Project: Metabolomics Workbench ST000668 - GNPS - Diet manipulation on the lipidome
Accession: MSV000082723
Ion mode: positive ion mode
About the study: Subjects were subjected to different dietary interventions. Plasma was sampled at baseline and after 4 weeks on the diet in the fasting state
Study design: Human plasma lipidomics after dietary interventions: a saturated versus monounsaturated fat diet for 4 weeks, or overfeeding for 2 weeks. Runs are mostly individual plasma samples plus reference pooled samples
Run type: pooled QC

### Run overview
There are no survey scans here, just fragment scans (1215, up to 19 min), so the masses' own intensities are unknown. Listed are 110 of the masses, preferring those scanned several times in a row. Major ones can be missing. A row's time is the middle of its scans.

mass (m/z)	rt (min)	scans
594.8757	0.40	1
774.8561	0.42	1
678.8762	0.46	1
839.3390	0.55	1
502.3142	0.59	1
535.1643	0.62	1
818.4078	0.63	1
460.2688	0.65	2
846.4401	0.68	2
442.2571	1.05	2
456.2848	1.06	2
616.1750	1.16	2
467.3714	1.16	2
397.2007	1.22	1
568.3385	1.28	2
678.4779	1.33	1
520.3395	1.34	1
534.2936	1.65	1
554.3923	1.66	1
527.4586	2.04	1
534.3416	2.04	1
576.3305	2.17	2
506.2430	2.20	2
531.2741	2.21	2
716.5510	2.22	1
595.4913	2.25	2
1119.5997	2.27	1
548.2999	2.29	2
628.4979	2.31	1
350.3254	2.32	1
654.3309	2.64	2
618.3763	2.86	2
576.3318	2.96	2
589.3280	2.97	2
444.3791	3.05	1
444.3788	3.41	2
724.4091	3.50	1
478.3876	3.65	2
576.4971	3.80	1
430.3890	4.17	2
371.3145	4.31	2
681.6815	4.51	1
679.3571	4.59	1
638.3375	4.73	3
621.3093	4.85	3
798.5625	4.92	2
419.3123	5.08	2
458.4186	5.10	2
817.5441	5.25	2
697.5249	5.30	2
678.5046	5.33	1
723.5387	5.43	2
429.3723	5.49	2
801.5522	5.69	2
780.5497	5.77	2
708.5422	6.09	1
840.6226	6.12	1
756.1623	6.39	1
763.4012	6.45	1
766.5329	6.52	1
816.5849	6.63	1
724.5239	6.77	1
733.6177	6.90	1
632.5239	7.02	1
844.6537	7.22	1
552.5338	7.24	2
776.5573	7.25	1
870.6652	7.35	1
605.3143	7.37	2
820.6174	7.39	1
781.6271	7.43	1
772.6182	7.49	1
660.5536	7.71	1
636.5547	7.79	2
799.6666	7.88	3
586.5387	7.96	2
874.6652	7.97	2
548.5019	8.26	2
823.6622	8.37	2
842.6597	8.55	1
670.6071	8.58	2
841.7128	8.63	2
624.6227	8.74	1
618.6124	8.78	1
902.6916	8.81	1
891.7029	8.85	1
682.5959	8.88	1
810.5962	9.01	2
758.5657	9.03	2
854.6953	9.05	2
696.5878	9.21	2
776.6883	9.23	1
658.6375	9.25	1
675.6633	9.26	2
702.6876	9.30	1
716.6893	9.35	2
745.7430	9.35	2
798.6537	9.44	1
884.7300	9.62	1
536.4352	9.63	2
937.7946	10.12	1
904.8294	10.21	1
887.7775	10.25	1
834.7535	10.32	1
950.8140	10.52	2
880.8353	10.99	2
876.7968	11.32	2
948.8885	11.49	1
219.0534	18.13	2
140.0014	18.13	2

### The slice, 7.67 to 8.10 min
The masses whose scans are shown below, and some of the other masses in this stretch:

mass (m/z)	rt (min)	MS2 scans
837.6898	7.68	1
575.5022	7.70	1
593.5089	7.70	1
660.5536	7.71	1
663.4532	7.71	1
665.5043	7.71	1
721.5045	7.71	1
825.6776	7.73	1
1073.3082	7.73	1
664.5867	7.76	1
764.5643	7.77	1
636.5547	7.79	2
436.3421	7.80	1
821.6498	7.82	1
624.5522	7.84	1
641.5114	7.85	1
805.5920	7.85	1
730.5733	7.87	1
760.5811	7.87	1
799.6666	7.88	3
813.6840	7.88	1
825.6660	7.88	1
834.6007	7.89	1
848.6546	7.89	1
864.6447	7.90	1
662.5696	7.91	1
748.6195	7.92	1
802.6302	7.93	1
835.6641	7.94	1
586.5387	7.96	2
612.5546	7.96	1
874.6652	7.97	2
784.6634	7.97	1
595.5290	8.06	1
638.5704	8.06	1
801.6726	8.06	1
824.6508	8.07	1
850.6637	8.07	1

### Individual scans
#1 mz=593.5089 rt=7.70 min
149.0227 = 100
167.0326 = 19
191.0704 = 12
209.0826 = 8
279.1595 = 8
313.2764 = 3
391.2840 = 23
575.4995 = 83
Tentative composition C37H69O5+. (p = 0.51).
Peaks: 575.4995 C37H67O4+ loss of H2O | 279.1595 C16H23O4+ | 209.0826 C11H13O4+ | 191.0704 C11H11O3+ | 167.0326 C8H7O4+ | 149.0227 C8H5O3+

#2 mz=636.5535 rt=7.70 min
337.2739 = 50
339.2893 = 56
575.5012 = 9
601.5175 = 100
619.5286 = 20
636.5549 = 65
diacylglycerol; DG 18:1_18:2; C39H70O5; [M+NH4]+. Double-bond positions are not determined.
Peaks: 636.5549 C39H74NO5+ (precursor) | 619.5286 C39H71O5+ loss of NH3 | 601.5175 C39H69O4+ loss of H2O + NH3 | 575.5012 C37H67O4+ loss of C2H7NO | 339.2893 C21H39O3+ | 337.2739 C21H37O3+

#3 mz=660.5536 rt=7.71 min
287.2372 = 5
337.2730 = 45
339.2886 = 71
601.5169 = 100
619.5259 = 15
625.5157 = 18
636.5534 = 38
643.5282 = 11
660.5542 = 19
Ion formula C41H74NO5+; adduct and structure open. (p = 1.00). Likely class: Glycerolipids.
Peaks: 660.5542 C41H74NO5+ (precursor) | 643.5282 C41H71O5+ loss of NH3 | 625.5157 C41H69O4+ loss of H2O + NH3 | 619.5259 C39H71O5+ loss of C2H3N | 601.5169 C39H69O4+ loss of C2H5NO | 339.2886 C21H39O3+ | 337.2730 C21H37O3+ | 287.2372 C20H31O+

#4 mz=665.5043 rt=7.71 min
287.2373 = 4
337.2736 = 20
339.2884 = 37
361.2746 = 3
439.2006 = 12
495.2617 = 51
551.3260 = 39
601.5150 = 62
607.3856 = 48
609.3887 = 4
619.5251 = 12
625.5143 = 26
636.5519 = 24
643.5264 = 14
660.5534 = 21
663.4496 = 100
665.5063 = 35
Ion formula C41H70NaO5+; adduct and structure open. Another ion of the same compound would help confirm this. Some main peaks are unassigned, so the spectrum may be mixed.

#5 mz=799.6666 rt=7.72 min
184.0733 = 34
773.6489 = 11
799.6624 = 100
Ion C46H92N2O6P+, likely [M+H]+ of C46H91N2O6P; structure open. (p = 0.83).
Peaks: 799.6624 C46H92N2O6P+ (precursor) | 773.6489 C44H90N2O6P+ loss of C2H2 | 184.0733 C5H15NO4P+

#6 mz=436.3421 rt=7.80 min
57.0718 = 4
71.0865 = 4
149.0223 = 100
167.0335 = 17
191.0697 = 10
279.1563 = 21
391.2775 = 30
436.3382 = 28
Ion C26H46NO4+, likely [M+NH4]+ of C26H42O4; structure open. (p = 0.89).
Peaks: 436.3382 C26H46NO4+ (precursor) | 279.1563 C16H23O4+ | 191.0697 C11H11O3+ | 167.0335 C8H7O4+ | 149.0223 C8H5O3+ | 71.0865 C5H11+
Ranked candidates for C26H42O4 [M+NH4]+: Dinonyl phthalate, CCCCCCCCCOC(=O)c1ccccc1C(=O)OCCCCCCCCC (0.11) | Octyl decyl phthalate, CCCCCCCCCCOC(=O)c1ccccc1C(=O)OCCCCCCCC (0.05) | 1-O-heptyl 2-O-undecyl benzene-1,2-dicarboxylate, CCCCCCCCCCCOC(=O)c1ccccc1C(=O)OCCCCCCC (0.04) | bis(2-ethylheptyl) benzene-1,2-dicarboxylate, CCCCCC(CC)COC(=O)c1ccccc1C(=O)OCC(CC)CCCCC (0.03) | something else (0.77)

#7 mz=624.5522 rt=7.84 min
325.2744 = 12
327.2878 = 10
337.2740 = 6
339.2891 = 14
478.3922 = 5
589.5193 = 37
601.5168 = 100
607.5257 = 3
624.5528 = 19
Tentative composition C38H74NO5+. Some main peaks are unassigned, so the spectrum may be mixed.

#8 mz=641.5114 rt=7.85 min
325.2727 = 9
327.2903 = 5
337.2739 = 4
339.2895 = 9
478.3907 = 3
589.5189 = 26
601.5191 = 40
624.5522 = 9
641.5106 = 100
Comes out with scan 2, and together they fit one molecule, C39H70O5, as [M+NH4]+ there and [M+Na]+ here. So this ion is probably C39H70NaO5+.
Peaks: 641.5106 C39H70NaO5+ (precursor) | 327.2903 C20H39O3+

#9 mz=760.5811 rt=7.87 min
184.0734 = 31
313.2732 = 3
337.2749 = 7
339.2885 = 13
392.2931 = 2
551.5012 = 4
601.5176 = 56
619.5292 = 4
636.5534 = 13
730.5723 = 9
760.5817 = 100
Level 3: PC 34:1 | C42H82NO8P | [M+H]+.
Peaks: 760.5817 C42H83NO8P+ (precursor) | 730.5723 C41H81NO7P+ loss of CH2O | 619.5292 C39H71O5+ | 601.5176 C39H69O4+ | 551.5012 C35H67O4+ | 339.2885 C21H39O3+ | 337.2749 C21H37O3+ | 313.2732 C19H37O3+ | 184.0734 C5H15NO4P+

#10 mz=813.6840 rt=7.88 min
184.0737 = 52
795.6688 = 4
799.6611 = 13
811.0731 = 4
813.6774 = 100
Level 3: SM 42:2;O2 | C47H93N2O6P | [M+H]+. Sum composition; the individual chains are not resolved.
Peaks: 813.6774 C47H94N2O6P+ (precursor) | 799.6611 C46H92N2O6P+ loss of CH2 | 795.6688 C47H92N2O5P+ loss of H2O | 184.0737 C5H15NO4P+

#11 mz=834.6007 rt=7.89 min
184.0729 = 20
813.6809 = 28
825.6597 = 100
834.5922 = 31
Tentative composition C48H85NO8P+. Some main peaks are unassigned, so the spectrum may be mixed.

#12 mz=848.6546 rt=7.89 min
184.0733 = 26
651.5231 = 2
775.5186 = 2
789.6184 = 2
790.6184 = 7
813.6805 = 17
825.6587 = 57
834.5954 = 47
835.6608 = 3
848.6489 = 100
Tentative composition C50H91NO7P+.

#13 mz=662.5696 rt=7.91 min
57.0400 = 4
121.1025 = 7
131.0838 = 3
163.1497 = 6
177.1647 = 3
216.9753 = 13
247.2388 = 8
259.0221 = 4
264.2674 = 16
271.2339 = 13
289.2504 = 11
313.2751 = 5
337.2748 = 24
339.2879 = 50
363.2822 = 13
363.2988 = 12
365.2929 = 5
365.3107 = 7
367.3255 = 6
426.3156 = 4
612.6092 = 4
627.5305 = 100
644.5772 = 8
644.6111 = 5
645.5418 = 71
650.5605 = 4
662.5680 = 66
Ion C41H76NO5+, likely [M+NH4]+ of C41H72O5; structure open. (p = 0.94). Likely class: Glycerolipids.
Peaks: 662.5680 C41H76NO5+ (precursor) | 645.5418 C41H73O5+ loss of NH3 | 627.5305 C41H71O4+ loss of H2O + NH3 | 339.2879 C21H39O3+ | 337.2748 C21H37O3+ | 313.2751 C19H37O3+ | 289.2504 C20H33O+ | 264.2674 C18H34N+ | 121.1025 C9H13+

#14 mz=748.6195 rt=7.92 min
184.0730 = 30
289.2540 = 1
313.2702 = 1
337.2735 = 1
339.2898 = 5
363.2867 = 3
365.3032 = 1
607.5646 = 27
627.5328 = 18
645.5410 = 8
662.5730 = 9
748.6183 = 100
Level 3: PC O-34:0 | C42H86NO7P | [M+H]+. Only the total of carbons and double bonds is known.
Peaks: 748.6183 C42H87NO7P+ (precursor) | 645.5410 C41H74O3P+ | 607.5646 C39H75O4+ | 365.3032 C23H41O3+ | 363.2867 C23H39O3+ | 339.2898 C21H39O3+ | 337.2735 C21H37O3+ | 289.2540 C20H33O+ | 184.0730 C5H15NO4P+

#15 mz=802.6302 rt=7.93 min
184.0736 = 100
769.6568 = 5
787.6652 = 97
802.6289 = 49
Fragments are those of a phosphatidylcholine. Mass fits PC 37:1, C45H88NO8P, as [M+H]+. Sum composition; the individual chains are not resolved.
Peaks: 802.6289 C45H89NO8P+ (precursor) | 184.0736 C5H15NO4P+

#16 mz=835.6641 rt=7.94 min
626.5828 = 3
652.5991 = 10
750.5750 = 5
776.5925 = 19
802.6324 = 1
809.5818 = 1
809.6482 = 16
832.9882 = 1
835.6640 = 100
Comes out with scan 10, and together they fit one molecule, C47H93N2O6P, as [M+H]+ there and [M+Na]+ here. So this ion is probably C47H93N2NaO6P+.
Peaks: 835.6640 C47H93N2NaO6P+ (precursor) | 776.5925 C44H84NNaO6P+ loss of C3H9N | 750.5750 C42H82NNaO6P+ loss of C5H11N

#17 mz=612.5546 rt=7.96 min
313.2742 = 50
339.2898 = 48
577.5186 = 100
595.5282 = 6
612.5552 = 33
Level 3: DG 16:0_18:1 | C37H70O5 | [M+NH4]+. Chain lengths come from the fragments; sn-positions and double-bond positions are open.
Peaks: 612.5552 C37H74NO5+ (precursor) | 595.5282 C37H71O5+ loss of NH3 | 577.5186 C37H69O4+ loss of H2O + NH3 | 339.2898 C21H39O3+ | 313.2742 C19H37O3+

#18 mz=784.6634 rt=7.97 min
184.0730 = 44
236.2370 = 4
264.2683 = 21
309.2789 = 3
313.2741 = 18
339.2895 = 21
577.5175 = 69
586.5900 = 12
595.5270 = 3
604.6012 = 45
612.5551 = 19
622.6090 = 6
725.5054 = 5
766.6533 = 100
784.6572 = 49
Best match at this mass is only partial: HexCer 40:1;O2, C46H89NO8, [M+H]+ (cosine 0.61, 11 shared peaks). Neutral losses: H2O to 766.6533, C6H12O6 to 604.6012.

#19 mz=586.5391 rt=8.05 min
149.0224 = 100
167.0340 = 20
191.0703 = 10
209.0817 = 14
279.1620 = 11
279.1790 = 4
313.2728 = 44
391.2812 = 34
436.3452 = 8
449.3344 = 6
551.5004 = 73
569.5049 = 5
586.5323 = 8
diacylglycerol; DG 16:0_16:0; C35H68O5; [M+NH4]+. The spectrum gives chain length, not branching or attachment site.
Peaks: 551.5004 C35H67O4+ loss of H2O + NH3 | 313.2728 C19H37O3+

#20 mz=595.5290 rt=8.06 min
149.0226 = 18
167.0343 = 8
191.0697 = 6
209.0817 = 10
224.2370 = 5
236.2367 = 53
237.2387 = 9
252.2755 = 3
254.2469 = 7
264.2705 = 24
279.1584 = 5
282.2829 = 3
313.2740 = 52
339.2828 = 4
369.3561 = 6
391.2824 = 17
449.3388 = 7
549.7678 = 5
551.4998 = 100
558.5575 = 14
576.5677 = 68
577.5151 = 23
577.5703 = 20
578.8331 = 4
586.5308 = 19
Tentative composition C37H71O5+.

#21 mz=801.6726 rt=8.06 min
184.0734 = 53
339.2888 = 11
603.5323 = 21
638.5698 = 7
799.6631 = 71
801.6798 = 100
Likely the lipid SM 41:2;O2 (C46H91N2O6P, [M+H]+). The selected precursor is its M+2 isotope peak. (p = 0.73)

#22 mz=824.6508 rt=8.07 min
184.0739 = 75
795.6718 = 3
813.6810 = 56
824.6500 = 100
Ion C48H91NO7P+, likely [M+H]+ of C48H90NO7P; structure open. (p = 0.82). Likely class: Glycerophospholipids.
Peaks: 824.6500 C48H91NO7P+ (precursor) | 184.0739 C5H15NO4P+

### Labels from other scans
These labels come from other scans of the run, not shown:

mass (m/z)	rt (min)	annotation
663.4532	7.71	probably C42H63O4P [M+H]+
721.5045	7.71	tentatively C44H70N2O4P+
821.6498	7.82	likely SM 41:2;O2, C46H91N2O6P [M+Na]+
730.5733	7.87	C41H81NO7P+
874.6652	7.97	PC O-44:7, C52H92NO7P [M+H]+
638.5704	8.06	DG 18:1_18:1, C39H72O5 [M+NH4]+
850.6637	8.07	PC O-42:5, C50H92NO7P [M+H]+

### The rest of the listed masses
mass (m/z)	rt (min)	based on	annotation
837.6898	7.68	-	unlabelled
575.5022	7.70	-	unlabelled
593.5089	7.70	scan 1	tentatively C37H69O5+
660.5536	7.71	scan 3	C41H74NO5+
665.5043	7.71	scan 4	probably C41H70NaO5+ (the spectrum may be mixed)
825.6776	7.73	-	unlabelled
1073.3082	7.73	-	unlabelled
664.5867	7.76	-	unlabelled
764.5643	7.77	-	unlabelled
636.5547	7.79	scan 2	DG 18:1_18:2, C39H70O5 [M+NH4]+
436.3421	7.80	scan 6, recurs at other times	probably C26H42O4 [M+NH4]+ (perhaps background, or a peak's tail)
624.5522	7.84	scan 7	tentatively C38H74NO5+ (the spectrum may be mixed)
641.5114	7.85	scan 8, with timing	probably [M+Na]+ of the molecule that gives 636.5547 (DG 18:1_18:2)
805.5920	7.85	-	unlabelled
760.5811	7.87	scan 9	PC 34:1, C42H82NO8P [M+H]+
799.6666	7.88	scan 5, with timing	probably [M+H]+ of the molecule that gives 821.6498 (likely SM 41:2;O2)
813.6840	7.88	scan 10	SM 42:2;O2, C47H93N2O6P [M+H]+
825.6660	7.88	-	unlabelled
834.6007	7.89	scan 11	tentatively C48H85NO8P+ (the spectrum may be mixed)
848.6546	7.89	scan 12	tentatively C50H91NO7P+
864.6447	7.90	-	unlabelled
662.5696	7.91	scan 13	probably C41H72O5 [M+NH4]+
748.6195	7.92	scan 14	PC O-34:0, C42H86NO7P [M+H]+
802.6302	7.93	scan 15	PC 37:1, C45H88NO8P [M+H]+
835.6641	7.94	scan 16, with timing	probably [M+Na]+ of the molecule that gives 813.6840 (SM 42:2;O2)
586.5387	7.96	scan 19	DG 16:0_16:0, C35H68O5 [M+NH4]+
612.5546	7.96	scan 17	DG 16:0_18:1, C37H70O5 [M+NH4]+
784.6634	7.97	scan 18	unlabelled
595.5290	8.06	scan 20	tentatively C37H71O5+
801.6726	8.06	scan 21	perhaps an isotope peak of C46H92N2O6P+
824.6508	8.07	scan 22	probably C48H90NO7P [M+H]+

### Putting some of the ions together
- At 7.79 min, 2 masses probably come from one molecule, DG 18:1_18:2 (C39H70O5): 636.5547 [M+NH4]+ and 641.5114 [M+Na]+.
- At 7.82 min, 2 masses probably come from one molecule, likely SM 41:2;O2 (C46H91N2O6P): 821.6498 [M+Na]+ and 799.6666 [M+H]+.
- At 7.88 min, 2 masses probably come from one molecule, SM 42:2;O2 (C47H93N2O6P): 813.6840 [M+H]+ and 835.6641 [M+Na]+.